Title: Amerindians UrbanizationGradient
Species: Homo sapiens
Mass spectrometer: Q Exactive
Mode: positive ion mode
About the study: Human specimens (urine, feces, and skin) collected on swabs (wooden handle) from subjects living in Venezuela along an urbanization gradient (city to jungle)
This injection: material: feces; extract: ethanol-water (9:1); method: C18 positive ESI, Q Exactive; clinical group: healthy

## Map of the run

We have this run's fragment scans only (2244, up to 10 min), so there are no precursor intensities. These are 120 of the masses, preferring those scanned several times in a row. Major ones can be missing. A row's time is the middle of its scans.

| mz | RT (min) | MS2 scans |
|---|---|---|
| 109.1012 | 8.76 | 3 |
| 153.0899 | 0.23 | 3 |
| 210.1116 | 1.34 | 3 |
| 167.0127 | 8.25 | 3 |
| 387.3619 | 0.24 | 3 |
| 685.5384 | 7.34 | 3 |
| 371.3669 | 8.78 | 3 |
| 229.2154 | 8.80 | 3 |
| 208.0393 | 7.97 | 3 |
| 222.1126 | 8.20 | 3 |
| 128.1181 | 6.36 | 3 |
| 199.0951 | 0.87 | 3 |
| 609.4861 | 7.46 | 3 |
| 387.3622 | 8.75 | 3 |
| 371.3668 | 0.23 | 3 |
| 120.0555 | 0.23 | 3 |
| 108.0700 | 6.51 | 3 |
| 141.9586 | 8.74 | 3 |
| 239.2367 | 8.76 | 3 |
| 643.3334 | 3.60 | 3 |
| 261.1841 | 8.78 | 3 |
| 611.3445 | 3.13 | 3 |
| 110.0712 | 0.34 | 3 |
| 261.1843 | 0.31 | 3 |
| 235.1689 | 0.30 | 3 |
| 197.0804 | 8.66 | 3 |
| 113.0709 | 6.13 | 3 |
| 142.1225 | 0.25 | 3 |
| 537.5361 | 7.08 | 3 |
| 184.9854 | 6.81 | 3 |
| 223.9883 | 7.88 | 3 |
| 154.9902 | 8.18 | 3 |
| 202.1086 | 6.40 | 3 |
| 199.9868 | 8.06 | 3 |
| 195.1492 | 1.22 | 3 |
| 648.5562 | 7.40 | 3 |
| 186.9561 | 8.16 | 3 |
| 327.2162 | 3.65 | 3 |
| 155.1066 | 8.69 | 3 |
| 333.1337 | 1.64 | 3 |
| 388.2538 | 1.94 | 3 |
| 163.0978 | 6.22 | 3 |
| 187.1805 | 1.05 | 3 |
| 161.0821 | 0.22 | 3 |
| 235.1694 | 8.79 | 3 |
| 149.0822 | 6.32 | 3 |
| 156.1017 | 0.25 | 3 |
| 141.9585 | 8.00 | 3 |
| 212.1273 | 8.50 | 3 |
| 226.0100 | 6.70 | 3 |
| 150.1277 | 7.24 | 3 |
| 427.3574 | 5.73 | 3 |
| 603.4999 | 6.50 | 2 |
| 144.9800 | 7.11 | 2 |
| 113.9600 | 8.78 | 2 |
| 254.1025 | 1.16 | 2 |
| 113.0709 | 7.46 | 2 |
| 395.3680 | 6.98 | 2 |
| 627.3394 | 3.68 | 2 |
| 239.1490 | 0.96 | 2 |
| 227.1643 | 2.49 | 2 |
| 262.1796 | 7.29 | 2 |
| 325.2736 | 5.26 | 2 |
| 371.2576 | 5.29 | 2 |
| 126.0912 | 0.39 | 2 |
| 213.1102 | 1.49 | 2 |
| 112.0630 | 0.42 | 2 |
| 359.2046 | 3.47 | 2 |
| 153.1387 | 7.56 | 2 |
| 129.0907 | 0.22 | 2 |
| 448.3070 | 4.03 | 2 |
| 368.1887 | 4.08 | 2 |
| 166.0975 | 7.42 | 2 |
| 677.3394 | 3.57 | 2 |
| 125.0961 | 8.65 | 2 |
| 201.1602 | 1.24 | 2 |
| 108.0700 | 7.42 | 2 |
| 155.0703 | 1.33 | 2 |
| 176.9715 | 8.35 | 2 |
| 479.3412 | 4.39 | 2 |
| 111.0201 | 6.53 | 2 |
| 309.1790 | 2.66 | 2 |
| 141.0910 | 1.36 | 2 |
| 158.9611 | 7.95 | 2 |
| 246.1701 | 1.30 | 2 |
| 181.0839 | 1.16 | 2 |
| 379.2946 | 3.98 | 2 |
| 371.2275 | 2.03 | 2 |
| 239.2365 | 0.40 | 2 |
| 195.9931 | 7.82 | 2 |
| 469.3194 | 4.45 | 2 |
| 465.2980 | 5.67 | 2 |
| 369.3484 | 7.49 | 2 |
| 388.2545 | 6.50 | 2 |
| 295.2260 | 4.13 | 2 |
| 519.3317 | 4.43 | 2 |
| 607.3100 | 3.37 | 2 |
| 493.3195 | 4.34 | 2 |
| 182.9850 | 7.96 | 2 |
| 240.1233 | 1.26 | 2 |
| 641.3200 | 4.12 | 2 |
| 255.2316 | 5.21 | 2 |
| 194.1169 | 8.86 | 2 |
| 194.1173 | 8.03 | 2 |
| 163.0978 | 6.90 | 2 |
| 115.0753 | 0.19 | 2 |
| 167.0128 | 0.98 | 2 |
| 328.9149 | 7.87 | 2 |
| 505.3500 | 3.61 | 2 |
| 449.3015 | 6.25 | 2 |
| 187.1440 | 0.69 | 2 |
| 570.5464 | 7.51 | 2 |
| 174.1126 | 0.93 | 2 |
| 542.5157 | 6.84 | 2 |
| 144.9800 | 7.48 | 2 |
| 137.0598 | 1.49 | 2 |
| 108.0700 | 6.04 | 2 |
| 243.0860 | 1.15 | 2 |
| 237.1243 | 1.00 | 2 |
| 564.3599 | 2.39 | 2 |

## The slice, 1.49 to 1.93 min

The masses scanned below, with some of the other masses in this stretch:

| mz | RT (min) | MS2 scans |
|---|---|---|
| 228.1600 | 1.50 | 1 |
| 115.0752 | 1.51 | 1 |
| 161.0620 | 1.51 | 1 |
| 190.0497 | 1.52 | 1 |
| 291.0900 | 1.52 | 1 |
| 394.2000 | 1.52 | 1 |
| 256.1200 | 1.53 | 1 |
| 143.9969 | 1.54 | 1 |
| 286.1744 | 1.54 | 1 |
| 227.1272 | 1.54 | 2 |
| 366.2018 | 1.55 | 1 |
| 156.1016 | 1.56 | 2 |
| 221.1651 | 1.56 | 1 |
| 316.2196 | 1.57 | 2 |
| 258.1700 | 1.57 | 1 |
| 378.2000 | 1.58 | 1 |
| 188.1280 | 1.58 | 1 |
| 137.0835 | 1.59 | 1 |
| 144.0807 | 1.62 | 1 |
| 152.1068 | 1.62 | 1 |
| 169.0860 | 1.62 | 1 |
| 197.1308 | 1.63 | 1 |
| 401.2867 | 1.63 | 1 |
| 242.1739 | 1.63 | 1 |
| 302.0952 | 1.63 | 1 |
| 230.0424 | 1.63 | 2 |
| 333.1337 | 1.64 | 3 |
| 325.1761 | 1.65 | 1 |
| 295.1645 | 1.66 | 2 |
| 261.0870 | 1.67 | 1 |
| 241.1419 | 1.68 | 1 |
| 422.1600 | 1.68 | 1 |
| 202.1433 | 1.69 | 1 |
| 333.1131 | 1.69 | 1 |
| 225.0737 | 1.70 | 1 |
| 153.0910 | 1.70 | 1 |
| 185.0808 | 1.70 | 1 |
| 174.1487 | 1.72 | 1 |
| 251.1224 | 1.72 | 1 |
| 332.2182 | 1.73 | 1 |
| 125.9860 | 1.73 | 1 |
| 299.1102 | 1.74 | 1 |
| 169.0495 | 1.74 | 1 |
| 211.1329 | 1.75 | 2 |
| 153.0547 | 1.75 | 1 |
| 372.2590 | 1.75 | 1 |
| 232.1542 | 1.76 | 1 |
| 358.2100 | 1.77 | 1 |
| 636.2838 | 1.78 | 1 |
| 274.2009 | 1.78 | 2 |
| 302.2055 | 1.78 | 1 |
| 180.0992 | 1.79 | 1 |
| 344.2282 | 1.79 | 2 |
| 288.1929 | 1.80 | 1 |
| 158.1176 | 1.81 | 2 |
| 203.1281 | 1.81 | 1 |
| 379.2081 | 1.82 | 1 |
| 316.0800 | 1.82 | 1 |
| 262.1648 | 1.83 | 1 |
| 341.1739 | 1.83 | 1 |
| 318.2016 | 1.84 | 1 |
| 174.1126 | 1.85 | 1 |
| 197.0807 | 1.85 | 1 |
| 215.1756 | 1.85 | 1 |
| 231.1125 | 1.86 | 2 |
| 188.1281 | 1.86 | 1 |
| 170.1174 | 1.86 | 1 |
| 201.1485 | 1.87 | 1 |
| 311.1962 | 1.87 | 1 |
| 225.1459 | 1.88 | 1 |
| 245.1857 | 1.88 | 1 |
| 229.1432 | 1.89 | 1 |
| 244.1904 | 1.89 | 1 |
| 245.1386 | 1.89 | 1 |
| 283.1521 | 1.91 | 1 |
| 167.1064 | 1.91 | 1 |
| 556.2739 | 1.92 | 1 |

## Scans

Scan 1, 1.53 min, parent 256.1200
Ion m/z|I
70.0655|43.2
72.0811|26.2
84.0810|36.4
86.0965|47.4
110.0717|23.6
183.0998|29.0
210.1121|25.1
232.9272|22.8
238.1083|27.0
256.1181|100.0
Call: By mass alone: 86.0965 C5H12N+, 84.0810 C5H10N+, 72.0811 C4H10N+, 70.0655 C4H8N+. No formula scored well. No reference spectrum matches.

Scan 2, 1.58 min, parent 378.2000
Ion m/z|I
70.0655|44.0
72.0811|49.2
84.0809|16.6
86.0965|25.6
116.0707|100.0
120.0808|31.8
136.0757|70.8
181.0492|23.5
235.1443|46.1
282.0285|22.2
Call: [M+H]+ of C19H27N3O5; a weak lead is Val-Tyr-Pro, CC(C)C(N)C(=O)NC(Cc1ccc(O)cc1)C(=O)N1CCCC1C(=O)O or something close to it. Confidence 0.52.
Possible structures for C19H27N3O5 [M+H]+ (probability): 0.25 Val-Tyr-Pro, CC(C)C(N)C(=O)NC(Cc1ccc(O)cc1)C(=O)N1CCCC1C(=O)O; 0.21 Tyr-Val-Pro, CC(C)C(NC(=O)C(N)Cc1ccc(O)cc1)C(=O)N1CCCC1C(=O)O; 0.54 something else
Assigned peaks: 235.1443: C13H19N2O2+; 181.0492: C9H9O4+; 136.0757: C8H10NO+; 120.0808: C8H10N+; 116.0707: C5H10NO2+; 86.0965: C5H12N+; 84.0809: C5H10N+; 72.0811: C4H10N+; 70.0655: C4H8N+

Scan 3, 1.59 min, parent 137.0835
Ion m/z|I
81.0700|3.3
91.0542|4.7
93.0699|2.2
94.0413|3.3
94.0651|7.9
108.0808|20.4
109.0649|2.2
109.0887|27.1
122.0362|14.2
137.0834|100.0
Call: Losses from the precursor: CO to 109.0887. By mass alone: 108.0808 C7H10N+, 94.0651 C6H8N+, 93.0699 C7H9+, 91.0542 C7H7+, 81.0700 C6H9+. No formula scored well. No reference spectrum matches.

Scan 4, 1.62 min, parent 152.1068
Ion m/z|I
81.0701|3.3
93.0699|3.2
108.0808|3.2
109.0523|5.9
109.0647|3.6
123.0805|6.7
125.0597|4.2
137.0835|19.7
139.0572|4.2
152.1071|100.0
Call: Ion C9H14NO+, likely [M+H]+ of C9H13NO; structure open. Confidence 0.84.
Assigned peaks: 152.1071: C9H14NO+ precursor; 137.0835: C8H11NO+•; 123.0805: C8H11O+ (CH3N lost); 109.0647: C7H9O+ (C2H5N lost); 109.0523: C6H7NO+•; 108.0808: C7H10N+ (C2H4O lost); 93.0699: C7H9+ (C2H5NO lost); 81.0701: C6H9+ (C3H5NO lost)

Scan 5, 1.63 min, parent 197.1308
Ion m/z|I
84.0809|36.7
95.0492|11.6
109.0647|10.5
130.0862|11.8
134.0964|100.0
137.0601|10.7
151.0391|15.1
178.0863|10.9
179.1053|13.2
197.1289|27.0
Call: No formula scored well. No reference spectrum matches.

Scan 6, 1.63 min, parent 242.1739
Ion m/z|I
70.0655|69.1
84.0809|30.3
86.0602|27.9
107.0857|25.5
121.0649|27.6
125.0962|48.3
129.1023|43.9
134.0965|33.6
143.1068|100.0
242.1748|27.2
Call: Tentative composition C13H24NO3+. Confidence 0.65.
Assigned peaks: 242.1748: C13H24NO3+ precursor; 143.1068: C8H15O2+ (C5H9NO lost); 125.0962: C8H13O+; 121.0649: C8H9O+; 107.0857: C8H11+; 86.0602: C4H8NO+; 84.0809: C5H10N+; 70.0655: C4H8N+

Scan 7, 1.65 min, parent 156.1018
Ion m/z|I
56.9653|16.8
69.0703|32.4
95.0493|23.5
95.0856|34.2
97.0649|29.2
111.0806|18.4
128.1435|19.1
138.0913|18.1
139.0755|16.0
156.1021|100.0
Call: Composition C8H14NO2+; not identified further. Confidence 0.99.
Assigned peaks: 156.1021: C8H14NO2+ precursor; 139.0755: C8H11O2+ (NH3 lost); 138.0913: C8H12NO+ (H2O lost); 111.0806: C7H11O+ (CH3NO lost); 97.0649: C6H9O+ (C2H5NO lost); 95.0856: C7H11+ (CH3NO2 lost); 95.0493: C6H7O+ (C2H7NO lost); 69.0703: C5H9+ (C3H5NO2 lost)

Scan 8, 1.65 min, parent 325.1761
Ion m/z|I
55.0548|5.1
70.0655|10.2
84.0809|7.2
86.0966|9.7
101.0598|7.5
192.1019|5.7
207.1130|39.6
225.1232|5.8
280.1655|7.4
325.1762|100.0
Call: Ion C16H25N2O5+, likely [M+H]+ of C16H24N2O5; structure open. This scan alone may not settle the call. Confidence 0.74.
Assigned peaks: 325.1762: C16H25N2O5+ precursor; 225.1232: C11H17N2O3+; 207.1130: C11H15N2O2+; 192.1019: C11H14NO2+; 101.0598: C5H9O2+; 86.0966: C5H12N+; 84.0809: C5H10N+; 70.0655: C4H8N+; 55.0548: C4H7+

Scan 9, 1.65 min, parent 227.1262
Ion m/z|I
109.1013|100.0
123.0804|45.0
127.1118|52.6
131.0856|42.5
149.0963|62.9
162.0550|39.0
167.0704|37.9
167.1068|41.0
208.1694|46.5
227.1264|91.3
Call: By mass alone: 109.1013 C8H13+. No formula scored well. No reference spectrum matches.

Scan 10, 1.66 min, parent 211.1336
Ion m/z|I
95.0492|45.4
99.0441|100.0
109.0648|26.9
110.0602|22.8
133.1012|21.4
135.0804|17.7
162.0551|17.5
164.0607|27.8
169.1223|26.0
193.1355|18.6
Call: Composition C12H19O3+; not identified further. Confidence 1.00.
Assigned peaks: 169.1223: C10H17O2+ (C2H2O lost); 135.0804: C9H11O+ (C3H8O2 lost); 133.1012: C10H13+ (C2H6O3 lost); 109.0648: C7H9O+; 99.0441: C5H7O2+; 95.0492: C6H7O+

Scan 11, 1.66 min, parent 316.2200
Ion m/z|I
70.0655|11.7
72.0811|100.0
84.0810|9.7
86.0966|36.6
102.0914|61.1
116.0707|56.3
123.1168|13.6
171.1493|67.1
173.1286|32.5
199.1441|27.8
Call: Ion C15H30N3O4+, likely [M+H]+ of C15H29N3O4; structure open. Confidence 0.95.
Assigned peaks: 199.1441: C10H19N2O2+; 173.1286: C8H17N2O2+; 171.1493: C9H19N2O+; 123.1168: C9H15+; 116.0707: C5H10NO2+; 102.0914: C5H12NO+; 86.0966: C5H12N+; 84.0810: C5H10N+; 72.0811: C4H10N+; 70.0655: C4H8N+

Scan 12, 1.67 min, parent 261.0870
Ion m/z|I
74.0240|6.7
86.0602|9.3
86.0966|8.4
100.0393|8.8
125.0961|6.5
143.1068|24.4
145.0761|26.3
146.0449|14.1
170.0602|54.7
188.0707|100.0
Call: [M+H]+ of C13H12N2O4; best candidate, uncertain: O=C(O)C1Cc2c([nH]c3ccccc23)C(C(=O)O)N1. Confidence 0.69.
Possible structures for C13H12N2O4 [M+H]+ (probability): 0.69 O=C(O)C1Cc2c([nH]c3ccccc23)C(C(=O)O)N1; 0.31 something else
Assigned peaks: 188.0707: C11H10NO2+ (C2H3NO2 lost); 170.0602: C11H8NO+ (C2H5NO3 lost); 146.0449: C5H8NO4+; 145.0761: C9H9N2+; 100.0393: C4H6NO2+; 86.0602: C4H8NO+; 74.0240: C2H4NO2+

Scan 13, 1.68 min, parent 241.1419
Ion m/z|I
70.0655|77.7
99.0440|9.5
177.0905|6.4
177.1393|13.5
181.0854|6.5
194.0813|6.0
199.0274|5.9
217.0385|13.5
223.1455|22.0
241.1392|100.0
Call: By mass alone: 70.0655 C4H8N+. No formula scored well. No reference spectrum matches.

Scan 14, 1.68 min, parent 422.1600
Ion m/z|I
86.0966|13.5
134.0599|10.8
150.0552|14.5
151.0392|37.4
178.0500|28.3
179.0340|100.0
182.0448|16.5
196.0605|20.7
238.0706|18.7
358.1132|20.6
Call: By mass alone: 86.0966 C5H12N+. No formula scored well. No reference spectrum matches.

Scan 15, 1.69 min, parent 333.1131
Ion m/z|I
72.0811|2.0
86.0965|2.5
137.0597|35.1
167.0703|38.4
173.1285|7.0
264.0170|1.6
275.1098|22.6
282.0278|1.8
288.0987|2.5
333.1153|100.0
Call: By mass alone: 86.0965 C5H12N+, 72.0811 C4H10N+. No formula scored well. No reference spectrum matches.

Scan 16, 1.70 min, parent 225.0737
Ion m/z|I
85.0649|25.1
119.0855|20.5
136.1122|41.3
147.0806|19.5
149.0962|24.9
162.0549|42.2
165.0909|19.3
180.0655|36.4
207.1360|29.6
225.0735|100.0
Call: No formula scored well. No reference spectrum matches.

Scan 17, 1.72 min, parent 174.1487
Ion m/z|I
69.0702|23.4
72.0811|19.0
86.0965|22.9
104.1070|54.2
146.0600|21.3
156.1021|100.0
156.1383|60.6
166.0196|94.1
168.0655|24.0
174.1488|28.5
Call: Ion C9H20NO2+, likely [M+H]+ of C9H19NO2; structure open.

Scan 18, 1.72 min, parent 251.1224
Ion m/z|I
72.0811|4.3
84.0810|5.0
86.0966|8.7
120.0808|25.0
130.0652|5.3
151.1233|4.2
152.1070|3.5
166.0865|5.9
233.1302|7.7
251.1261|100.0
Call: By mass alone: 151.1233 C9H15N2+, 130.0652 C9H8N+, 120.0808 C8H10N+, 86.0966 C5H12N+, 84.0810 C5H10N+, 72.0811 C4H10N+. No formula scored well. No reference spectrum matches.

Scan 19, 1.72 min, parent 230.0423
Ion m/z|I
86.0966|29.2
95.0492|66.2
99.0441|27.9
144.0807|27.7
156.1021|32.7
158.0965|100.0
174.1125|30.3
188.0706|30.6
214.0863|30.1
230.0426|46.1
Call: No formula scored well. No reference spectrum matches.

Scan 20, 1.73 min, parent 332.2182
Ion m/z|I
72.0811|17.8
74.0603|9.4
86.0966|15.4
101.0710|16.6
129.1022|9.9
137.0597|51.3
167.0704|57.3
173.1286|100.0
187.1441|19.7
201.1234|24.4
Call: Ion C15H30N3O5+, likely [M+H]+ of C15H29N3O5; structure open. Confidence 0.86.
Possible structures for C15H29N3O5 [M+H]+ (probability): 0.16 Thr-Val-Leu, CC(C)CC(NC(=O)C(NC(=O)C(N)C(C)O)C(C)C)C(=O)O; 0.09 Thr-Val-Ile, CCC(C)C(NC(=O)C(NC(=O)C(N)C(C)O)C(C)C)C(=O)O; 0.75 something else
Assigned peaks: 201.1234: C9H17N2O3+; 187.1441: C9H19N2O2+; 173.1286: C8H17N2O2+; 167.0704: C9H11O3+; 137.0597: C8H9O2+; 129.1022: C6H13N2O+; 101.0710: C4H9N2O+; 86.0966: C5H12N+; 74.0603: C3H8NO+; 72.0811: C4H10N+

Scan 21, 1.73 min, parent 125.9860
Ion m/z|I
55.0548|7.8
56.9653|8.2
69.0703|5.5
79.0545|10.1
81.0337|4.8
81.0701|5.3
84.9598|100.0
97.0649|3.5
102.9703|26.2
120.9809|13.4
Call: Probably not a sample metabolite as such: calcium adduct ion, CaC3H4NO2+. Confidence 0.65.

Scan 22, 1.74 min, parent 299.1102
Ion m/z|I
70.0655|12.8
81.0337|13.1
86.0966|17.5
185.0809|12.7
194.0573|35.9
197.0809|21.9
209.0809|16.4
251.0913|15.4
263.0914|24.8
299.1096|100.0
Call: By mass alone: 86.0966 C5H12N+, 70.0655 C4H8N+. No formula scored well. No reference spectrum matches.

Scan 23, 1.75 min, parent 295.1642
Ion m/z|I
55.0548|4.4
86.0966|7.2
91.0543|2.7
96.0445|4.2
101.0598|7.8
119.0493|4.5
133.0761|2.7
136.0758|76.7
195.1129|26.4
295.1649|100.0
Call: Ion C15H23N2O4+, likely [M+H]+ of C15H22N2O4; structure open. Confidence 0.99. Likely class: Carboxylic acids and derivatives.
Possible structures for C15H22N2O4 [M+H]+ (probability): 0.15 H-Tyr-Ile-OH, CCC(C)C(NC(=O)C(N)Cc1ccc(O)cc1)C(=O)O; 0.09 H-Tyr-Leu-OH, CC(C)CC(NC(=O)C(N)Cc1ccc(O)cc1)C(=O)O; 0.76 something else
Assigned peaks: 295.1649: C15H23N2O4+ precursor; 195.1129: C10H15N2O2+; 136.0758: C8H10NO+; 119.0493: C8H7O+; 101.0598: C5H9O2+; 96.0445: C5H6NO+; 86.0966: C5H12N+; 55.0548: C4H7+

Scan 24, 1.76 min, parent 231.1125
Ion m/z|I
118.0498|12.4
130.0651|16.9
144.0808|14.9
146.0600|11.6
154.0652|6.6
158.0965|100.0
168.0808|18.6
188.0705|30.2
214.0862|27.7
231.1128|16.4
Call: [M+H]+, C13H14N2O2, CC1NC(C(=O)O)Cc2c1[nH]c1ccccc21, Tetrahydroharman-3-carboxylic acid [level 2].
Assigned peaks: 231.1128: C13H15N2O2+ precursor; 214.0862: C13H12NO2+ (NH3 lost); 188.0705: C11H10NO2+ (C2H5N lost); 168.0808: C12H10N+ (CH5NO2 lost); 158.0965: C11H12N+ (C2H3NO2 lost); 154.0652: C11H8N+ (C2H7NO2 lost); 146.0600: C9H8NO+ (C4H7NO lost); 144.0808: C10H10N+ (C3H5NO2 lost); 130.0651: C9H8N+ indolylmethyl (quinolinium)

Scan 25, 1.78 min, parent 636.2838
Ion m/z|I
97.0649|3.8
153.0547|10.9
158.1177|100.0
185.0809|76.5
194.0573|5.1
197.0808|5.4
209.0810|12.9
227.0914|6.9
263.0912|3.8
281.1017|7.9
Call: Ranked ion formulas (unconfirmed): C28H46NO15+ 0.40; C32H46NO10S+ 0.16. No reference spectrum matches.

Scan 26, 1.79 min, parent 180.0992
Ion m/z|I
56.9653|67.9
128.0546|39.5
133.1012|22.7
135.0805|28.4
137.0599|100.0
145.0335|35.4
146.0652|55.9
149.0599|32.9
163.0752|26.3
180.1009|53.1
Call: Composition C8H15NNaO2+; not identified further. This ion alone may not settle the call. Much of the strong signal is not assigned to this ion.

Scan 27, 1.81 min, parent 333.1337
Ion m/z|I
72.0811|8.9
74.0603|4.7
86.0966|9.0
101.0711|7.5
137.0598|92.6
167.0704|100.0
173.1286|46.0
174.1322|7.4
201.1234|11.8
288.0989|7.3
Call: Composition C18H21O6+; not identified further. Confidence 1.00.
Assigned peaks: 167.0704: C9H11O3+; 137.0598: C8H9O2+

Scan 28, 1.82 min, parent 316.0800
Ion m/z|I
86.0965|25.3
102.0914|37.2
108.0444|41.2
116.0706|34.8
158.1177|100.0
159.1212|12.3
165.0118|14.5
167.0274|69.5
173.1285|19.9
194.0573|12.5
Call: By mass alone: 116.0706 C5H10NO2+, 86.0965 C5H12N+. No formula scored well. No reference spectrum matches.

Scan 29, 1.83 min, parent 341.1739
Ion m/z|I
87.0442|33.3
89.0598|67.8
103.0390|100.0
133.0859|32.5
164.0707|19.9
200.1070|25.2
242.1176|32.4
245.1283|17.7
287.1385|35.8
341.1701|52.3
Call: By mass alone: 103.0390 C4H7O3+, 89.0598 C4H9O2+, 87.0442 C4H7O2+. No formula scored well. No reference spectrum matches.

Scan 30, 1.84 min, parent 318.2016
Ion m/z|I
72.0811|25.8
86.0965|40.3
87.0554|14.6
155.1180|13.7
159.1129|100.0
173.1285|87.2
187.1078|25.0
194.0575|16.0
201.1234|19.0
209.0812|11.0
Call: Ion C14H28N3O5+, likely [M+H]+ of C14H27N3O5; structure open. Confidence 0.96.
Possible structures for C14H27N3O5 [M+H]+ (probability): 0.20 Ser-Val-Ile, CCC(C)C(NC(=O)C(NC(=O)C(N)CO)C(C)C)C(=O)O; 0.15 Ser-Val-Leu, CC(C)CC(NC(=O)C(NC(=O)C(N)CO)C(C)C)C(=O)O; 0.07 Ser-Leu-Val, CC(C)CC(NC(=O)C(N)CO)C(=O)NC(C(=O)O)C(C)C; 0.58 something else
Assigned peaks: 201.1234: C9H17N2O3+; 187.1078: C8H15N2O3+; 173.1285: C8H17N2O2+; 159.1129: C7H15N2O2+; 155.1180: C8H15N2O+; 87.0554: C3H7N2O+; 86.0965: C5H12N+; 72.0811: C4H10N+

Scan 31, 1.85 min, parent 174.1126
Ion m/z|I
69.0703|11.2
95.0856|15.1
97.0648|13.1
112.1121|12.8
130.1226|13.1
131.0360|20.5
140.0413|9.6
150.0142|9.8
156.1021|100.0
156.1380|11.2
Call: Ion C8H16NO3+, likely [M+H]+ of C8H15NO3; structure open. Confidence 0.84.
Assigned peaks: 156.1021: C8H14NO2+ (H2O lost); 130.1226: C7H16NO+ (CO2 lost); 112.1121: C7H14N+ (CH2O3 lost); 97.0648: C6H9O+ (C2H7NO2 lost); 95.0856: C7H11+ (CH5NO3 lost); 69.0703: C5H9+

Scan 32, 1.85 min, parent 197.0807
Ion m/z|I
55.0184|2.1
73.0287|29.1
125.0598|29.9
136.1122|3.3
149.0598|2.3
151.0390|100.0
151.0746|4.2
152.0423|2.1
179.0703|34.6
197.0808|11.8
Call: [M+H]+ of C10H12O4; best candidate, uncertain: beta-Hydroxypropiovanillone, COc1cc(C(=O)CCO)ccc1O. Confidence 0.58. Likely class: Organooxygen compounds.
Possible structures for C10H12O4 [M+H]+ (probability): 0.58 beta-Hydroxypropiovanillone, COc1cc(C(=O)CCO)ccc1O; 0.03 3-hydroxy-1-(3-hydroxy-4-methoxyphenyl)propan-1-one, COc1ccc(C(=O)CCO)cc1O; 0.39 something else
Assigned peaks: 197.0808: C10H13O4+ precursor; 179.0703: C10H11O3+ (H2O lost); 151.0746: C9H11O2+ (CH2O2 lost); 151.0390: C8H7O3+ (C2H6O lost); 125.0598: C7H9O2+ (C3H4O2 lost); 73.0287: C3H5O2+

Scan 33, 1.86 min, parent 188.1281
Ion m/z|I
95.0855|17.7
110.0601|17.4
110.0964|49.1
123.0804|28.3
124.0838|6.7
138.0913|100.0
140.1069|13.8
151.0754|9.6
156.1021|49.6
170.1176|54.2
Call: Ion C9H18NO3+, likely [M+H]+ of C9H17NO3; structure open. Confidence 0.98.
Assigned peaks: 170.1176: C9H16NO2+ (H2O lost); 156.1021: C8H14NO2+ (CH4O lost); 140.1069: C8H14NO+ (CH4O2 lost); 138.0913: C8H12NO+; 123.0804: C8H11O+; 110.0964: C7H12N+ (C2H6O3 lost); 110.0601: C6H8NO+; 95.0855: C7H11+ (C2H7NO3 lost)

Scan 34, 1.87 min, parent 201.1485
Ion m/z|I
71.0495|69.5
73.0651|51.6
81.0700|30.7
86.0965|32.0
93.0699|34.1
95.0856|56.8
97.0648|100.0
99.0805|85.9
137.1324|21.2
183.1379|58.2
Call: Losses from the precursor: H2O to 183.1379, CH2O2 + H2O to 137.1324. By mass alone: 137.1324 C10H17+, 95.0856 C7H11+, 81.0700 C6H9+. No formula scored well. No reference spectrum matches.

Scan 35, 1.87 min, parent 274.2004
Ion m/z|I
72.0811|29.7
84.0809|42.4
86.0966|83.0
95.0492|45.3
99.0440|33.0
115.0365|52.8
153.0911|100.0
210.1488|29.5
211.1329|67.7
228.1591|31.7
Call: Tentative composition C14H28NO4+. Confidence 0.53.
Assigned peaks: 228.1591: C12H22NO3+ (C2H6O lost); 211.1329: C12H19O3+; 210.1488: C12H20NO2+; 99.0440: C5H7O2+; 95.0492: C6H7O+; 86.0966: C5H12N+; 84.0809: C5H10N+; 72.0811: C4H10N+

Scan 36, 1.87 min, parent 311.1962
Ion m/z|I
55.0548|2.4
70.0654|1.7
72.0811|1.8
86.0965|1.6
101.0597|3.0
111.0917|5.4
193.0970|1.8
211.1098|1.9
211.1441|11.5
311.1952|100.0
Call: Tentative composition C16H27N2O4+. The call may need more than this one scan. Confidence 0.61.
Assigned peaks: 311.1952: C16H27N2O4+ precursor; 211.1441: C11H19N2O2+; 193.0970: C10H13N2O2+; 111.0917: C6H11N2+; 101.0597: C5H9O2+; 86.0965: C5H12N+; 72.0811: C4H10N+; 70.0654: C4H8N+; 55.0548: C4H7+

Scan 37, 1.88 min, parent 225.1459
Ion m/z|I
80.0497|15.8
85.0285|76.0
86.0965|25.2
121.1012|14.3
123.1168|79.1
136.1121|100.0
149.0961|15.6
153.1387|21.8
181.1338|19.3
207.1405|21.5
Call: By mass alone: 153.1387 C9H17N2+, 86.0965 C5H12N+. No formula scored well. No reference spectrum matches.

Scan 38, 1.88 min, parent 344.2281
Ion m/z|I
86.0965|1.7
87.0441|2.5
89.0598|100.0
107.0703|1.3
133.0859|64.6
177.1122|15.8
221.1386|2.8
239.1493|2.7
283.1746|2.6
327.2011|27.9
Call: Best structure, with high confidence: heptaethylene glycol, OCCOCCOCCOCCOCCOCCOCCO (C14H30O8, [M+NH4]+). Confidence 0.96.
Possible structures for C14H30O8 [M+NH4]+ (probability): 0.96 heptaethylene glycol, OCCOCCOCCOCCOCCOCCOCCO; 0.04 something else
Assigned peaks: 327.2011: C14H31O8+ (NH3 lost); 177.1122: C8H17O4+ (piece *CCOCCOCCOCCO); 133.0859: C6H13O3+ (piece *CCOCCOCCO); 89.0598: C4H9O2+ (piece *CCOCCO)

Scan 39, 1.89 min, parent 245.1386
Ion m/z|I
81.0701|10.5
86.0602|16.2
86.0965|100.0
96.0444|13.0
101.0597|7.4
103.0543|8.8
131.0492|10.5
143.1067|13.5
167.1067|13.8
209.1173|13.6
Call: Losses from the precursor: 2 H2O to 209.1173. By mass alone: 86.0965 C5H12N+, 86.0602 C4H8NO+, 81.0701 C6H9+. No formula scored well. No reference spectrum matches.

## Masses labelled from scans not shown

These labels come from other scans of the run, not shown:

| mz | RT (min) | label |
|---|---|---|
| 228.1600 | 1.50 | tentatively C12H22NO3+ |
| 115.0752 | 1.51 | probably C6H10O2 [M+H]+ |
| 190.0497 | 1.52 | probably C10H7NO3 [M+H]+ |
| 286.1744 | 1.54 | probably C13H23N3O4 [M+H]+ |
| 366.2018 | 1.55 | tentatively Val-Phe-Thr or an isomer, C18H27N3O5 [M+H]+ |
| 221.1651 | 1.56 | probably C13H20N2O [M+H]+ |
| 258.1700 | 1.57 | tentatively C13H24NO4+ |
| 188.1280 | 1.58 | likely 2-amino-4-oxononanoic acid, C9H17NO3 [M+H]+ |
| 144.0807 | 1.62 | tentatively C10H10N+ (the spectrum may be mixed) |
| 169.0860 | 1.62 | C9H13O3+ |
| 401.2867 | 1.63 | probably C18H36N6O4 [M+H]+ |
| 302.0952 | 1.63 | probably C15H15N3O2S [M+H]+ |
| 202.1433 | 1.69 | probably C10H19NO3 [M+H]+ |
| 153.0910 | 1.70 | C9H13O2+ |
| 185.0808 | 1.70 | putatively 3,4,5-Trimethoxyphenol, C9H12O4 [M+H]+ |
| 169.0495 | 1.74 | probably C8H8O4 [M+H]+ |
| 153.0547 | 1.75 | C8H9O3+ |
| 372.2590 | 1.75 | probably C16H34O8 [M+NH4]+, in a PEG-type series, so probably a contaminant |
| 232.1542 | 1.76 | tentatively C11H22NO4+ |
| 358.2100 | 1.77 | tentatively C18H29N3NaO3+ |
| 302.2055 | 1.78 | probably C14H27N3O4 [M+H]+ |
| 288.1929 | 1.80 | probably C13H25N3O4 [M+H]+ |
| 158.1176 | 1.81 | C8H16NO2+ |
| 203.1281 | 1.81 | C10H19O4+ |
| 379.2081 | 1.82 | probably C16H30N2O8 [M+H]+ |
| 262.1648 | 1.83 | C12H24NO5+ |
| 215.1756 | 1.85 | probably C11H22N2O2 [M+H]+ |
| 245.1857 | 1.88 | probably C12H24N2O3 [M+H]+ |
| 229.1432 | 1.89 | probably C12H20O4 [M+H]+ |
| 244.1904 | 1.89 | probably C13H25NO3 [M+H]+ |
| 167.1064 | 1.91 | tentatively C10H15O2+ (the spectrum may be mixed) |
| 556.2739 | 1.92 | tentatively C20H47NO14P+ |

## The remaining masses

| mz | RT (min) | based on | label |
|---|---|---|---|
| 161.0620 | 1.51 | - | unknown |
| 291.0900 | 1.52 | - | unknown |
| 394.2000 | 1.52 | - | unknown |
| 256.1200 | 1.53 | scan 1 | unknown |
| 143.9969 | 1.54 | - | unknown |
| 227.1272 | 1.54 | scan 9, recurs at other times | unknown (perhaps background, or a peak's tail) |
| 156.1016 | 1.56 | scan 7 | C8H14NO2+ |
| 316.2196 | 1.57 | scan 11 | probably C15H29N3O4 [M+H]+ |
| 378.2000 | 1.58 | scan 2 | tentatively Val-Tyr-Pro or an isomer, C19H27N3O5 [M+H]+ |
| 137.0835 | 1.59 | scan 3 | unknown |
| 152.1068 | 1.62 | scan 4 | probably C9H13NO [M+H]+ |
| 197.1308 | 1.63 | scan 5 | unknown |
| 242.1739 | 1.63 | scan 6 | tentatively C13H24NO3+ |
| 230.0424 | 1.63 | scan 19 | unknown |
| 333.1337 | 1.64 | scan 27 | C18H21O6+ |
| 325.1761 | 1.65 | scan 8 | probably C16H24N2O5 [M+H]+ |
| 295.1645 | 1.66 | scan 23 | probably C15H22N2O4 [M+H]+ |
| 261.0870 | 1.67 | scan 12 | tentatively O=C(O)C1Cc2c([nH]c3ccccc23)C(C(=O)O)N1, C13H12N2O4 [M+H]+ |
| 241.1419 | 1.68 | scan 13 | unknown |
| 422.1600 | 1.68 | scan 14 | unknown |
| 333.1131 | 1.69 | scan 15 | unknown |
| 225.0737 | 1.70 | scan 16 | unknown |
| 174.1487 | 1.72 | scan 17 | probably C9H19NO2 [M+H]+ |
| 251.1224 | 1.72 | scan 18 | unknown |
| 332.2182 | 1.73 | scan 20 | probably C15H29N3O5 [M+H]+ |
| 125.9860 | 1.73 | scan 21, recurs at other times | probably a calcium adduct ion (perhaps background, or a peak's tail) |
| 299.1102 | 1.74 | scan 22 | unknown |
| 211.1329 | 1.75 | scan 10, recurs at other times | C12H19O3+ (perhaps background, or a peak's tail) |
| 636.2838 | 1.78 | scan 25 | unknown |
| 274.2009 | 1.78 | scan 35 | tentatively C14H28NO4+ |
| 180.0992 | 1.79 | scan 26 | probably C8H15NNaO2+ (the spectrum may be mixed) |
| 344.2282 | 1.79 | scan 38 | heptaethylene glycol, C14H30O8 [M+NH4]+, usually a lab contaminant |
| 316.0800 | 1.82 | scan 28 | unknown |
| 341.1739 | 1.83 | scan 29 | unknown |
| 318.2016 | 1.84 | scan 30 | probably C14H27N3O5 [M+H]+ |
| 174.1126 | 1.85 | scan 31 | probably C8H15NO3 [M+H]+ |
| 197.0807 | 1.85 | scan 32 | tentatively beta-Hydroxypropiovanillone, C10H12O4 [M+H]+ |
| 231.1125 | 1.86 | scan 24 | putatively Tetrahydroharman-3-carboxylic acid, C13H14N2O2 [M+H]+ |
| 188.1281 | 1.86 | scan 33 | probably C9H17NO3 [M+H]+ |
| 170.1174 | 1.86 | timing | probably [M+H-H2O]+ of the molecule that gives 188.1281 (C9H17NO3) |
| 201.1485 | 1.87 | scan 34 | unknown |
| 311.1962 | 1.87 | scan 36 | tentatively C16H27N2O4+ |
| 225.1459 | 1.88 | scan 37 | unknown |
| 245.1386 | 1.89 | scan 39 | unknown |
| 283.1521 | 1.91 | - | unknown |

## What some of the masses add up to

- At 1.86 min, 2 masses probably come from one molecule, C9H17NO3: 188.1281 [M+H]+ and 170.1174 [M+H-H2O]+.